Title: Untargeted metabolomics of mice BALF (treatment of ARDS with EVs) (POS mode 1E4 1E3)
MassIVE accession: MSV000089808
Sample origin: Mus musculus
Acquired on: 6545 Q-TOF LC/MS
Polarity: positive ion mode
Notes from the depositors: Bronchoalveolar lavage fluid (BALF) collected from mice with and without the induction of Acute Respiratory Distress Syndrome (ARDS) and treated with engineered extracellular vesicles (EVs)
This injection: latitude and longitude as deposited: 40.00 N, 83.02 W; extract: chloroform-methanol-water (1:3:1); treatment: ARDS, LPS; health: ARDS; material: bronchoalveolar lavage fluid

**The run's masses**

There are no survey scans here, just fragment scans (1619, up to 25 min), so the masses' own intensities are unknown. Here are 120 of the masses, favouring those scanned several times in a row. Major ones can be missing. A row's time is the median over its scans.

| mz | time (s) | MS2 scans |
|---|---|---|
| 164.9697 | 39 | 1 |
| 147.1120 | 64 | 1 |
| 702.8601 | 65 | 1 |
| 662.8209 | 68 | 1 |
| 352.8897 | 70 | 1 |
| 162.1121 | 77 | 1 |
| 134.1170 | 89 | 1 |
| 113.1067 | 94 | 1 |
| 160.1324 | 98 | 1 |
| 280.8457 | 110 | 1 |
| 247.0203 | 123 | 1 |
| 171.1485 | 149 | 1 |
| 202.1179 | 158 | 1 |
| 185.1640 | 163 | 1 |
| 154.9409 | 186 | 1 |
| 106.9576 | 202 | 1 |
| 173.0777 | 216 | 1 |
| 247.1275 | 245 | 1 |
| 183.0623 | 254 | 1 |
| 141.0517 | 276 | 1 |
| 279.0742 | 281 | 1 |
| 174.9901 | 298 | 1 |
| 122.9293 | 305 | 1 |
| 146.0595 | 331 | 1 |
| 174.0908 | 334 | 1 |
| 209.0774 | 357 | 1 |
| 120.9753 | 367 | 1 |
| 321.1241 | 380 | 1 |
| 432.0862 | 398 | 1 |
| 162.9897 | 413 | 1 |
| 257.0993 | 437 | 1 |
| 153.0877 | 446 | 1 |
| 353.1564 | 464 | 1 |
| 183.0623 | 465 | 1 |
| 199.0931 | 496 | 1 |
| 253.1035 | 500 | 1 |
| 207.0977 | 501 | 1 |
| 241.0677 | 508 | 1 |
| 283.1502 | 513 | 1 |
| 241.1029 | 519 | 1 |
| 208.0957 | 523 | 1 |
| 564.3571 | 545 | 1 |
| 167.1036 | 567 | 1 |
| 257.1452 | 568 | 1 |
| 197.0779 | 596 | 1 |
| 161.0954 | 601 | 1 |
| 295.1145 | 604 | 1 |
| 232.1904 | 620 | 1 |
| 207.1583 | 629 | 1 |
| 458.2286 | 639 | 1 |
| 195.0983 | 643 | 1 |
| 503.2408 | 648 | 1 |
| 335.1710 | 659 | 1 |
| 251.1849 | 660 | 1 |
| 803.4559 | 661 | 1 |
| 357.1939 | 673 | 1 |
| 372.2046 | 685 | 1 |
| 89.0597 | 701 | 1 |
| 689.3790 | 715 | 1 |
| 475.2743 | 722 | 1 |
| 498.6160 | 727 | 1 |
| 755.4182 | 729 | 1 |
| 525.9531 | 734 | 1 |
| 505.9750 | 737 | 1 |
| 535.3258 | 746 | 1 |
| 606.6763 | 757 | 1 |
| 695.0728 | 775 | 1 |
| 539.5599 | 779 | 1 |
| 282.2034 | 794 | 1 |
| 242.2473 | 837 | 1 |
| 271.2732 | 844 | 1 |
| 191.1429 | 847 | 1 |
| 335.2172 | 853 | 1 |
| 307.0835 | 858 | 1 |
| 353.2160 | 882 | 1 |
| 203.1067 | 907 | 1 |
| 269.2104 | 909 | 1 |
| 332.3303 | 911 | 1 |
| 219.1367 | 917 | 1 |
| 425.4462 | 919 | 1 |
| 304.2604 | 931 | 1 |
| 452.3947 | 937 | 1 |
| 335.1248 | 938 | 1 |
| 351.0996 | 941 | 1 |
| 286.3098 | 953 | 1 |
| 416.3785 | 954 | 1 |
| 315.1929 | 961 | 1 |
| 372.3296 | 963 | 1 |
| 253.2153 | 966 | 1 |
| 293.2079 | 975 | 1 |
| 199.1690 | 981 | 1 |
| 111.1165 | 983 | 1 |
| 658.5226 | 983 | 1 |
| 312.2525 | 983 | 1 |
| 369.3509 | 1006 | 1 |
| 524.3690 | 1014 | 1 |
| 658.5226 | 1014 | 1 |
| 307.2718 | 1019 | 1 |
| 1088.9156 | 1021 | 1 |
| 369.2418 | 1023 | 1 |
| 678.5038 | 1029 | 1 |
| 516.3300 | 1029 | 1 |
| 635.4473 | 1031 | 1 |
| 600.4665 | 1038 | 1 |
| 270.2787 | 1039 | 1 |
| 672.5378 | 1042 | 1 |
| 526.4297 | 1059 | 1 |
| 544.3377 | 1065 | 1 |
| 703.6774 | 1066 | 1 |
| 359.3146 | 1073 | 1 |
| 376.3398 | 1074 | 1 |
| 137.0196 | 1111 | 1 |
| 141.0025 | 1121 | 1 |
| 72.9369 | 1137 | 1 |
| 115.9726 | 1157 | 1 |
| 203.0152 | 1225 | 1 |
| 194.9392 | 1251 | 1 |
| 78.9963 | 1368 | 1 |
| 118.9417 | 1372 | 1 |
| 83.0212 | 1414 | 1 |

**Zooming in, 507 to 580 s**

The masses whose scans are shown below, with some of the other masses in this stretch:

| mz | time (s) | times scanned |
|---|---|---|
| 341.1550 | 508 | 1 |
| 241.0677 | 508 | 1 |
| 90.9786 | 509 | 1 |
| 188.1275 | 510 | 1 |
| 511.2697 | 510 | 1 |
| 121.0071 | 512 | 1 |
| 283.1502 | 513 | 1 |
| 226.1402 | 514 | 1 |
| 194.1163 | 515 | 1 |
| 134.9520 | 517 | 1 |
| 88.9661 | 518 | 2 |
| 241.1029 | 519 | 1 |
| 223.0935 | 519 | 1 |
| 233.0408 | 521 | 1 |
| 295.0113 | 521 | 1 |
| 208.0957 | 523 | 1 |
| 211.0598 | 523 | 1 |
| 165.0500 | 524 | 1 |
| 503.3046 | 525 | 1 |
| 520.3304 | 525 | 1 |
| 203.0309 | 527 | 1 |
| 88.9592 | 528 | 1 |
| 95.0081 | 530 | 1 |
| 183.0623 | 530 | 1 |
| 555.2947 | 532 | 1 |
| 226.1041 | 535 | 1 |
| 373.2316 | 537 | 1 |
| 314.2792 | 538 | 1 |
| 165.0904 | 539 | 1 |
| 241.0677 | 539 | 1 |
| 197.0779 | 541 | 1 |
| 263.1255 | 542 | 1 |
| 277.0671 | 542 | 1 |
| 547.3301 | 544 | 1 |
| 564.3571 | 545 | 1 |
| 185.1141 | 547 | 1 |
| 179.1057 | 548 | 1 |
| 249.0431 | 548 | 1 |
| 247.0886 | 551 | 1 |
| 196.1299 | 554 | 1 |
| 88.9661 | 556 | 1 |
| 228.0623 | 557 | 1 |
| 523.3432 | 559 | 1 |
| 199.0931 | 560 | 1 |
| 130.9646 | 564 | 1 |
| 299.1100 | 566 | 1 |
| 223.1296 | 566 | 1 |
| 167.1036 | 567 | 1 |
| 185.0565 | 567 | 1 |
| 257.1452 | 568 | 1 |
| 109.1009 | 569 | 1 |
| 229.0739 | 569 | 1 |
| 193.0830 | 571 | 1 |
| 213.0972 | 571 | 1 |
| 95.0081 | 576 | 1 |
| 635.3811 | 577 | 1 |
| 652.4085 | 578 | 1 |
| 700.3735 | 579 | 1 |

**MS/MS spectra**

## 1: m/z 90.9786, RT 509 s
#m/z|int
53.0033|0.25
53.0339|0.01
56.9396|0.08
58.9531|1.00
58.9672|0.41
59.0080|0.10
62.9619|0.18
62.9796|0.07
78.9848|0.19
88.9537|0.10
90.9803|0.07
Likely salt cluster ion.

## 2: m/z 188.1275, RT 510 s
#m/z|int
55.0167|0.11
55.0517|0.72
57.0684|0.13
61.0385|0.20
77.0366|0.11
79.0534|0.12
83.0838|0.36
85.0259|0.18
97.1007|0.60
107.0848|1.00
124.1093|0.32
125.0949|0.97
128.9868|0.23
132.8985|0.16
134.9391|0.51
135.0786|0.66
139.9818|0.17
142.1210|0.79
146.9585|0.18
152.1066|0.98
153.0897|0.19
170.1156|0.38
C9H18NO3+; most likely C9H17NO3 as [M+H]+. No structure assigned.
Assigned peaks:
  55.0167 = C3H3O+
  57.0684 = C4H9+
  79.0534 = C6H7+
  97.1007 = C7H13+ loss of C2H5NO3
  107.0848 = C8H11+
  125.0949 = C8H13O+ loss of CH5NO2
  135.0786 = C9H11O+ loss of 2 H2O + NH3
  142.1210 = C8H16NO+ loss of CH2O2
  152.1066 = C9H14NO+ loss of 2 H2O
  153.0897 = C9H13O2+ loss of H2O + NH3
  170.1156 = C9H16NO2+ loss of H2O

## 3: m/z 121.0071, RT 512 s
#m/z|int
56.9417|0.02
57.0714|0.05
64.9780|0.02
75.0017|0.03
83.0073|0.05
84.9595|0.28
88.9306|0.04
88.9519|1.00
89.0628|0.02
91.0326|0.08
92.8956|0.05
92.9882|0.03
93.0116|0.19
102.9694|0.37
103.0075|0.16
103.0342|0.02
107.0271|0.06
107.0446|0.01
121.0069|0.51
Likely inorganic or metal-containing ion.

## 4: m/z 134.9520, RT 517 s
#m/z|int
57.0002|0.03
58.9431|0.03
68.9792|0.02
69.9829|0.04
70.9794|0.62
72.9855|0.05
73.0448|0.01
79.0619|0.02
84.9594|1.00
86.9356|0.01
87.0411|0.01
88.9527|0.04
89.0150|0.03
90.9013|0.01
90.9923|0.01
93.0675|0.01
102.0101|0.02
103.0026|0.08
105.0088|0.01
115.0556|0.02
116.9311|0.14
Likely inorganic or metal-containing ion.

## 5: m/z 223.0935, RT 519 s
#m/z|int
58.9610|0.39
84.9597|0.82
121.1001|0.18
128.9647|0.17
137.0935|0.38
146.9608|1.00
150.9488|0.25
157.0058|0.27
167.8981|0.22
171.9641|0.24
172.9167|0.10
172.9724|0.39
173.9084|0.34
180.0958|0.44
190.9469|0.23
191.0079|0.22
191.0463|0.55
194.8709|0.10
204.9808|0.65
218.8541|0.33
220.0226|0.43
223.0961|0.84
Neutral losses: C3H2O3 to 137.0935.

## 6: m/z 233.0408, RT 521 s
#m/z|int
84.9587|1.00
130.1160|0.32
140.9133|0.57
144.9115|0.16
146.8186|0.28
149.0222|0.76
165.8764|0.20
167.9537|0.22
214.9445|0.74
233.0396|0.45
Best ion formula, uncertain: C10H10NaO5+. Another ion of the same compound would help confirm this. Much of the strong signal is not assigned to this ion.

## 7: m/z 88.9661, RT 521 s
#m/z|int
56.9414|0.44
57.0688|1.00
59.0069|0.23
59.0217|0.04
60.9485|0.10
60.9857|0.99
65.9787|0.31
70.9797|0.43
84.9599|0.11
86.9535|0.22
Likely inorganic or metal-containing ion.

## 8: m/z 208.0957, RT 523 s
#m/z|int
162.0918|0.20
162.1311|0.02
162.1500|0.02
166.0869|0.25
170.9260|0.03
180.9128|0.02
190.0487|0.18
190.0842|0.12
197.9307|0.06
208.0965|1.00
Best ion formula, uncertain: C11H14NO3+. The call may need more than this one scan.

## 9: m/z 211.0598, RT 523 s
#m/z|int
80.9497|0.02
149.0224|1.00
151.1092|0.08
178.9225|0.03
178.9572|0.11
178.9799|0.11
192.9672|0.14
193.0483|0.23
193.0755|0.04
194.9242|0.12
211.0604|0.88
Best ion formula, uncertain: C10H11O5+. This scan alone may not settle the call.
Chance of each structure for C10H10O5 [M+H]+:
  0.09 O=C(O)c1ccccc1C(=O)OCCO
  0.06 4-[(2-hydroxyethoxy)carbonyl]benzoic acid, O=C(O)c1ccc(C(=O)OCCO)cc1
  0.85 none of these
Assigned peaks:
  149.0224 = C8H5O3+ loss of C2H6O2
  193.0483 = C10H9O4+ loss of H2O
  211.0604 = C10H11O5+ (precursor)

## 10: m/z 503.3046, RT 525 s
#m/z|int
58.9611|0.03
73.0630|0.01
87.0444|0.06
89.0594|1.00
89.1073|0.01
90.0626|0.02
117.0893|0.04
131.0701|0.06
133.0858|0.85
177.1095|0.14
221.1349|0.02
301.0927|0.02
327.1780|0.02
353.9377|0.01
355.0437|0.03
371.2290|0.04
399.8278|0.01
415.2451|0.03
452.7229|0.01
Neutral formula C22H46O12 ([M+H]+); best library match undecaethylene glycol, SMILES OCCOCCOCCOCCOCCOCCOCCOCCOCCOCCOCCO.
Assigned peaks:
  87.0444 = C4H7O2+
  89.0594 = C4H9O2+ (piece *CCOCCO)
  117.0893 = C6H13O2+
  131.0701 = C6H11O3+
  133.0858 = C6H13O3+ (piece *CCOCCOCCO)

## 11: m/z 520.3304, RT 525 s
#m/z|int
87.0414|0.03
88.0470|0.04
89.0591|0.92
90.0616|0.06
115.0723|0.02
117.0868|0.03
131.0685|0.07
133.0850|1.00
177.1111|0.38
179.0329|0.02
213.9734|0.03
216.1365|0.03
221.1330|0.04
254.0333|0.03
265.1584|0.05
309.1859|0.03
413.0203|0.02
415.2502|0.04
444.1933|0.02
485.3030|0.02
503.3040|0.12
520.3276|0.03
Elutes with scan 10, and the two masses fit one molecule, C22H46O12, as [M+H]+ there and [M+NH4]+ here. Putatively undecaethylene glycol (C22H46O12, [M+NH4]+): OCCOCCOCCOCCOCCOCCOCCOCCOCCOCCOCCO No standard was run, so an isomer is possible.
Assigned peaks:
  89.0591 = C4H9O2+ (piece *CCOCCO)
  131.0685 = C6H11O3+
  133.0850 = C6H13O3+ (piece *CCOCCOCCO)
  177.1111 = C8H17O4+ (piece *CCOCCOCCOCCO)
  503.3040 = C22H47O12+ loss of NH3
  520.3276 = C22H50NO12+ (precursor)

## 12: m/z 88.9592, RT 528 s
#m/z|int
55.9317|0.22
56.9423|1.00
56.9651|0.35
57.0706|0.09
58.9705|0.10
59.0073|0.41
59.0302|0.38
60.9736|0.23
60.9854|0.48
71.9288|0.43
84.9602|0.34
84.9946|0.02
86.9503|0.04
Likely inorganic or metal-containing ion.

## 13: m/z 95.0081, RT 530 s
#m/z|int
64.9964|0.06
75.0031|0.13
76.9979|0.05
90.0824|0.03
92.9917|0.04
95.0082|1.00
Neutral losses: H2O to 76.9979, CH2O to 64.9964.

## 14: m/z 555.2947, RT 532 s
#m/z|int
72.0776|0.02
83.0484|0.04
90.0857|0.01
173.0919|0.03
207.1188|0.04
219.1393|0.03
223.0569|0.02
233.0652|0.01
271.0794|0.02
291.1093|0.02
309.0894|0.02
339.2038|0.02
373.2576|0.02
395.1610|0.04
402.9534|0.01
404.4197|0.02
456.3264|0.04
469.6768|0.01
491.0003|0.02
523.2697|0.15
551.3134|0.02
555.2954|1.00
Neutral losses: CH4O to 523.2697.

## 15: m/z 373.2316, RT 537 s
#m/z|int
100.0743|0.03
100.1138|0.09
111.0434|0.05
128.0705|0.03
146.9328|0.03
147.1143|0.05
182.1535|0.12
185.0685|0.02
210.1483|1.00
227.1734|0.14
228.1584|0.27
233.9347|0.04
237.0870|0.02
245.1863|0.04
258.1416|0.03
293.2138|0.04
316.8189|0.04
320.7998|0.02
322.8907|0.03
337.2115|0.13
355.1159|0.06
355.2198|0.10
[M+H]+ of C18H32N2O6; best candidate, uncertain: O=C(O)CCCCC(=O)NCCCCCCNC(=O)CCCCC(=O)O.
Chance of each structure for C18H32N2O6 [M+H]+:
  0.65 O=C(O)CCCCC(=O)NCCCCCCNC(=O)CCCCC(=O)O
  0.04 CC1(C)OC(=O)N(CCCCCCN2C(=O)OC(C)(C)C2(C)O)C1(C)O
  0.31 none of these
Assigned peaks:
  111.0434 = C6H7O2+
  182.1535 = C11H20NO+
  210.1483 = C12H20NO2+
  227.1734 = C12H23N2O2+
  228.1584 = C12H22NO3+
  337.2115 = C18H29N2O4+ loss of 2 H2O
  355.2198 = C18H31N2O5+ loss of H2O

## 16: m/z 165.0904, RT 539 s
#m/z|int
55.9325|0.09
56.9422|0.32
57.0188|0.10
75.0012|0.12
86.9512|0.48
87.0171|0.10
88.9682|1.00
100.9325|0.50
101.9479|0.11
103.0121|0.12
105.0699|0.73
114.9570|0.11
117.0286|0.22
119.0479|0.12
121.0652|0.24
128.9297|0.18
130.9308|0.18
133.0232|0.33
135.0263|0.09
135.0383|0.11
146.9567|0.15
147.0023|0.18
C10H13O2+; most likely C10H12O2 as [M+H]+. No structure assigned. Much of the strong signal is not assigned to this ion.

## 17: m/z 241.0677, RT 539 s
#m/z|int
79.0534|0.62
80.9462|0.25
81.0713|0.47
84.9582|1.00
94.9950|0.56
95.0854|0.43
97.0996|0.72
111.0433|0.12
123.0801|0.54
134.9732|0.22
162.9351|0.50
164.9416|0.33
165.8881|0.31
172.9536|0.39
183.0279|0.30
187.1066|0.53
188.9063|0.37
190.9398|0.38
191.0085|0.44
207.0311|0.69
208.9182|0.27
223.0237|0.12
No confident match or formula.

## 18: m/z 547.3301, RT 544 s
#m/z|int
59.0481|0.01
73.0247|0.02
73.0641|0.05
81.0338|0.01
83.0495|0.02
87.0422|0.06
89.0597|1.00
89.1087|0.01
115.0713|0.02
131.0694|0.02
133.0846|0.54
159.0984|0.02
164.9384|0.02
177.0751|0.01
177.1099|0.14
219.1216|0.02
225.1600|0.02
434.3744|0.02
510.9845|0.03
[M+H]+ of C24H50O13; probably dodecaethylene glycol, OCCOCCOCCOCCOCCOCCOCCOCCOCCOCCOCCOCCO or a near isomer.
Chance of each structure for C24H50O13 [M+H]+:
  0.46 dodecaethylene glycol, OCCOCCOCCOCCOCCOCCOCCOCCOCCOCCOCCOCCO
  0.54 none of these
Assigned peaks:
  73.0641 = C4H9O+
  89.0597 = C4H9O2+
  133.0846 = C6H13O3+
  177.1099 = C8H17O4+

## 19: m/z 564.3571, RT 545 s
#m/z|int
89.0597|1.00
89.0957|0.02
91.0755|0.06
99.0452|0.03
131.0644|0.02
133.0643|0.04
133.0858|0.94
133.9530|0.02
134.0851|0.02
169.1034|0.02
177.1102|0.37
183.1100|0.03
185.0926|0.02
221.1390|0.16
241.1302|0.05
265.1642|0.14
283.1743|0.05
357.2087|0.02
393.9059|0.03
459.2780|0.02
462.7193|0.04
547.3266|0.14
Comes out with scan 18, and together they fit one molecule, C24H50O13, as [M+H]+ there and [M+NH4]+ here. [M+NH4]+ of C24H50O13. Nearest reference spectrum dodecaethylene glycol, OCCOCCOCCOCCOCCOCCOCCOCCOCCOCCOCCOCCO; the fit is partial, so an isomer is as likely.
Assigned peaks:
  89.0597 = C4H9O2+
  91.0755 = C4H11O2+
  133.0858 = C6H13O3+
  177.1102 = C8H17O4+
  221.1390 = C13H19NO2+•
  265.1642 = C12H25O6+

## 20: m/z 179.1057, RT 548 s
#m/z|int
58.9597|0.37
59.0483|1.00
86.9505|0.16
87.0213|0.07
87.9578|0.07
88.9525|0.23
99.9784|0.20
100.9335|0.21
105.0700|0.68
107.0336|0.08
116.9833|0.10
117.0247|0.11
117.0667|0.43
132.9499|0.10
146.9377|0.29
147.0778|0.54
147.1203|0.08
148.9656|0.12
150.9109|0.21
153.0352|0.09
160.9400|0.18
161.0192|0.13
C11H15O2+; most likely C11H14O2 as [M+H]+. No structure assigned. Much of the strong signal is not assigned to this ion.

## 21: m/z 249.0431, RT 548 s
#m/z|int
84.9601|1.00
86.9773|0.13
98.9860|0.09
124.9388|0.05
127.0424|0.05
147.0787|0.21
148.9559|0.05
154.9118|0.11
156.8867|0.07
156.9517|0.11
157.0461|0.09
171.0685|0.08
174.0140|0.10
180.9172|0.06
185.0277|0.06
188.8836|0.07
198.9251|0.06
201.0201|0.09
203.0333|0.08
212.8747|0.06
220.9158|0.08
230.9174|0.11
Best ion formula, uncertain: C10H15ClO3P+.

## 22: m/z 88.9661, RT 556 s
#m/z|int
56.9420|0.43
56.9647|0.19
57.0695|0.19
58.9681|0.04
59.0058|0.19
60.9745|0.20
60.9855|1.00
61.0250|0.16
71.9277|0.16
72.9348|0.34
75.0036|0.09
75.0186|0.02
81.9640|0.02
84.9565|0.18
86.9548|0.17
Likely inorganic or metal-containing ion.

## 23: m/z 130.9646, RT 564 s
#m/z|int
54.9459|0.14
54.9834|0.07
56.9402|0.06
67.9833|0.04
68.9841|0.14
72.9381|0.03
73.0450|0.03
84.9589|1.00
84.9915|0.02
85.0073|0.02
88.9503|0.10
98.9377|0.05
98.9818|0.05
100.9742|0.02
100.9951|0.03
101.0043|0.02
Likely inorganic or metal-containing ion.

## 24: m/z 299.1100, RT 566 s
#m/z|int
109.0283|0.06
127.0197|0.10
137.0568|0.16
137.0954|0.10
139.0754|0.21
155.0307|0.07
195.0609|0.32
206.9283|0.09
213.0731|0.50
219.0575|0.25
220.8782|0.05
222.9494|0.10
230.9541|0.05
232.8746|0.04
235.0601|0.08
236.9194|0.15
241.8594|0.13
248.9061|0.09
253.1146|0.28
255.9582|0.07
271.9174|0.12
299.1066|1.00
Neutral losses: C6H10O5 to 137.0568.

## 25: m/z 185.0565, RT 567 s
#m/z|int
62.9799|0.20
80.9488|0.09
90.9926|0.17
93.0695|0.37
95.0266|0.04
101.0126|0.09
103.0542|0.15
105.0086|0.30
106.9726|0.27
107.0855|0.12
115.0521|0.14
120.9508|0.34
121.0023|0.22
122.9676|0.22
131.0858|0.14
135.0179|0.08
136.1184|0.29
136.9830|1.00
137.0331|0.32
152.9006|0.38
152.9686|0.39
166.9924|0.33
Unknown.

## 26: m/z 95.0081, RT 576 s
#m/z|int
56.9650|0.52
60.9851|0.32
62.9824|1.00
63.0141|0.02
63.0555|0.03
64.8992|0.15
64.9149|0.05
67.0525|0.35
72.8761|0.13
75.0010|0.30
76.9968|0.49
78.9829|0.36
Neutral losses: H2O to 76.9968, HF to 75.0010, CH4O to 62.9824.

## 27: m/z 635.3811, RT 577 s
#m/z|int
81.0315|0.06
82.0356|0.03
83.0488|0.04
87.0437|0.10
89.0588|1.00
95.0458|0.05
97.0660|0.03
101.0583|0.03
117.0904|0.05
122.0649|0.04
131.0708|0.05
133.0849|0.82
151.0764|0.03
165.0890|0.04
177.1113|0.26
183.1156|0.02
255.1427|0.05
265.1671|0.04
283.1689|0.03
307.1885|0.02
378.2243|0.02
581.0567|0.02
[M+H]+ of C28H58O15, probably HO-PEG14-OH, OCCOCCOCCOCCOCCOCCOCCOCCOCCOCCOCCOCCOCCOCCO.
Chance of each structure for C28H58O15 [M+H]+:
  0.79 HO-PEG14-OH, OCCOCCOCCOCCOCCOCCOCCOCCOCCOCCOCCOCCOCCOCCO
  0.21 none of these
Assigned peaks:
  83.0488 = C5H7O+
  87.0437 = C4H7O2+
  89.0588 = C4H9O2+ (piece *CCOCCO)
  117.0904 = C6H13O2+
  133.0849 = C6H13O3+ (piece *CCOCCOCCO)
  165.0890 = C10H13O2+
  177.1113 = C8H17O4+ (piece *CCOCCOCCOCCO)
  255.1427 = C10H23O7+

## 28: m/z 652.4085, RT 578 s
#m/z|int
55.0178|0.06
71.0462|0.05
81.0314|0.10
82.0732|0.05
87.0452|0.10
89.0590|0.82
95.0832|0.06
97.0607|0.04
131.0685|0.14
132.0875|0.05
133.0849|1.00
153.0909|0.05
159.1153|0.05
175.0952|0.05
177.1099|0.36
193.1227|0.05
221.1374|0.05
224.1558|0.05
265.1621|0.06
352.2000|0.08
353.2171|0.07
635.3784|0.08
Elutes with scan 27, and the two masses fit one molecule, C28H58O15, as [M+H]+ there and [M+NH4]+ here. [M+NH4]+ of C28H58O15, probably HO-PEG14-OH, OCCOCCOCCOCCOCCOCCOCCOCCOCCOCCOCCOCCOCCOCCO. Class: Organooxygen compounds.
Chance of each structure for C28H58O15 [M+NH4]+:
  0.82 HO-PEG14-OH, OCCOCCOCCOCCOCCOCCOCCOCCOCCOCCOCCOCCOCCOCCO
  0.18 none of these
Assigned peaks:
  55.0178 = C3H3O+
  89.0590 = C4H9O2+ (piece *CCOCCO)
  131.0685 = C6H11O3+
  133.0849 = C6H13O3+ (piece *CCOCCOCCO)
  153.0909 = C9H13O2+
  159.1153 = C12H15+
  175.0952 = C8H15O4+
  177.1099 = C8H17O4+ (piece *CCOCCOCCOCCO)
  193.1227 = C12H17O2+
  221.1374 = C10H21O5+ (piece *CCOCCOCCOCCOCCO)
  265.1621 = C12H25O6+ (piece *CCOCCOCCOCCOCCOCCO)
  635.3784 = C28H59O15+ loss of NH3

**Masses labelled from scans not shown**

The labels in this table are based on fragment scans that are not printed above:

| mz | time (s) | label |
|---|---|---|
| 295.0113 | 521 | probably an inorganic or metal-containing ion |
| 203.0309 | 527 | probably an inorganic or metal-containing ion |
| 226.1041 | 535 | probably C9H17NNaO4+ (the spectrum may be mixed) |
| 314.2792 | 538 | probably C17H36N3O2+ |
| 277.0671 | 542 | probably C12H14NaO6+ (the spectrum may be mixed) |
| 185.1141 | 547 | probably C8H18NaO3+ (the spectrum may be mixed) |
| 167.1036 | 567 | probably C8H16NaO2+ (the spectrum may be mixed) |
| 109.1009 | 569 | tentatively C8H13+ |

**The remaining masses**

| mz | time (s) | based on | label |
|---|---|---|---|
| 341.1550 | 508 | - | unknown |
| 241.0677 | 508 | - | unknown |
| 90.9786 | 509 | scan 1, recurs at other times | probably a salt cluster ion (perhaps background, or a peak's tail) |
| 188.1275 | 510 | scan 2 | probably C9H17NO3 [M+H]+ |
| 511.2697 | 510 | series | likely a PEG-type polymer or detergent, one of a series with steps of C2H4O |
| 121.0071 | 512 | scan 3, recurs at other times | probably an inorganic or metal-containing ion (perhaps background, or a peak's tail) |
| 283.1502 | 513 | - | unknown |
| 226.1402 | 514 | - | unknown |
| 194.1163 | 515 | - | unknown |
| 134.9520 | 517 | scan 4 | probably an inorganic or metal-containing ion |
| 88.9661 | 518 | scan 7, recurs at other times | probably an inorganic or metal-containing ion (perhaps background, or a peak's tail) |
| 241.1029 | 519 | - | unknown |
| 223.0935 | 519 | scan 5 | unknown |
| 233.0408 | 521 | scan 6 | tentatively C10H10NaO5+ (the spectrum may be mixed) |
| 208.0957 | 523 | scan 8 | tentatively C11H14NO3+ |
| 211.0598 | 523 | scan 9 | tentatively C10H11O5+ |
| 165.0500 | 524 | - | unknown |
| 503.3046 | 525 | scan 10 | putatively undecaethylene glycol, C22H46O12 [M+H]+, usually a lab contaminant |
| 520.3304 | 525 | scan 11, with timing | probably [M+NH4]+ of the molecule that gives 503.3046 (putatively undecaethylene glycol), usually a lab contaminant |
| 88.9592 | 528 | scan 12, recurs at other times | probably an inorganic or metal-containing ion (perhaps background, or a peak's tail) |
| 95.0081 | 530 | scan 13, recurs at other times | unknown (perhaps background, or a peak's tail) |
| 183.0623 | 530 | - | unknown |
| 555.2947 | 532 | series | likely a PEG-type polymer or detergent, one of a series with steps of C2H4O |
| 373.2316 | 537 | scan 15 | tentatively O=C(O)CCCCC(=O)NCCCCCCNC(=O)CCCCC(=O)O, C18H32N2O6 [M+H]+, usually a lab contaminant |
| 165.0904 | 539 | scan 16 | probably C10H12O2 [M+H]+ (the spectrum may be mixed) |
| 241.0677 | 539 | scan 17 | unknown |
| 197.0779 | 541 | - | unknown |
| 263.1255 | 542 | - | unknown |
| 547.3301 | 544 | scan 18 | likely dodecaethylene glycol or an isomer, C24H50O13 [M+H]+, usually a lab contaminant |
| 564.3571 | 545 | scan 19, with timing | probably [M+NH4]+ of the molecule that gives 547.3301 (likely dodecaethylene glycol or an isomer), usually a lab contaminant |
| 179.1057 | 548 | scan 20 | probably C11H14O2 [M+H]+ (the spectrum may be mixed) |
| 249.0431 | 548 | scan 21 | tentatively C10H15ClO3P+ |
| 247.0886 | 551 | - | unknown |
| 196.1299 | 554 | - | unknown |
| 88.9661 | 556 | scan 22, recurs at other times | probably an inorganic or metal-containing ion (perhaps background, or a peak's tail) |
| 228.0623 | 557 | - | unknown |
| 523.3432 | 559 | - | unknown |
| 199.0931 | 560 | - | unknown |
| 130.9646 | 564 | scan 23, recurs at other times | probably an inorganic or metal-containing ion (perhaps background, or a peak's tail) |
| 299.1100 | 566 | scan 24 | unknown |
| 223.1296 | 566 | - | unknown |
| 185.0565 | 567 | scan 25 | unknown |
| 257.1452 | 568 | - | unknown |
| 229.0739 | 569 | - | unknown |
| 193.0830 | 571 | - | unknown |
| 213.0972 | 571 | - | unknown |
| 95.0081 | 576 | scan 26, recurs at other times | unknown (perhaps background, or a peak's tail) |
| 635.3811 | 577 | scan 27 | likely HO-PEG14-OH, C28H58O15 [M+H]+, usually a lab contaminant |
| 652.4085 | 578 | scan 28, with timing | probably [M+NH4]+ of the molecule that gives 635.3811 (likely HO-PEG14-OH), usually a lab contaminant |
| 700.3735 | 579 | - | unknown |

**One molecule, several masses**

- At 525 s, 2 masses probably come from one molecule, putatively undecaethylene glycol (C22H46O12), usually a lab contaminant: 503.3046 [M+H]+ and 520.3304 [M+NH4]+.
- At 544 s, 2 masses probably come from one molecule, likely dodecaethylene glycol or an isomer (C24H50O13), usually a lab contaminant: 547.3301 [M+H]+ and 564.3571 [M+NH4]+.
- At 577 s, 2 masses probably come from one molecule, likely HO-PEG14-OH (C28H58O15), usually a lab contaminant: 635.3811 [M+H]+ and 652.4085 [M+NH4]+.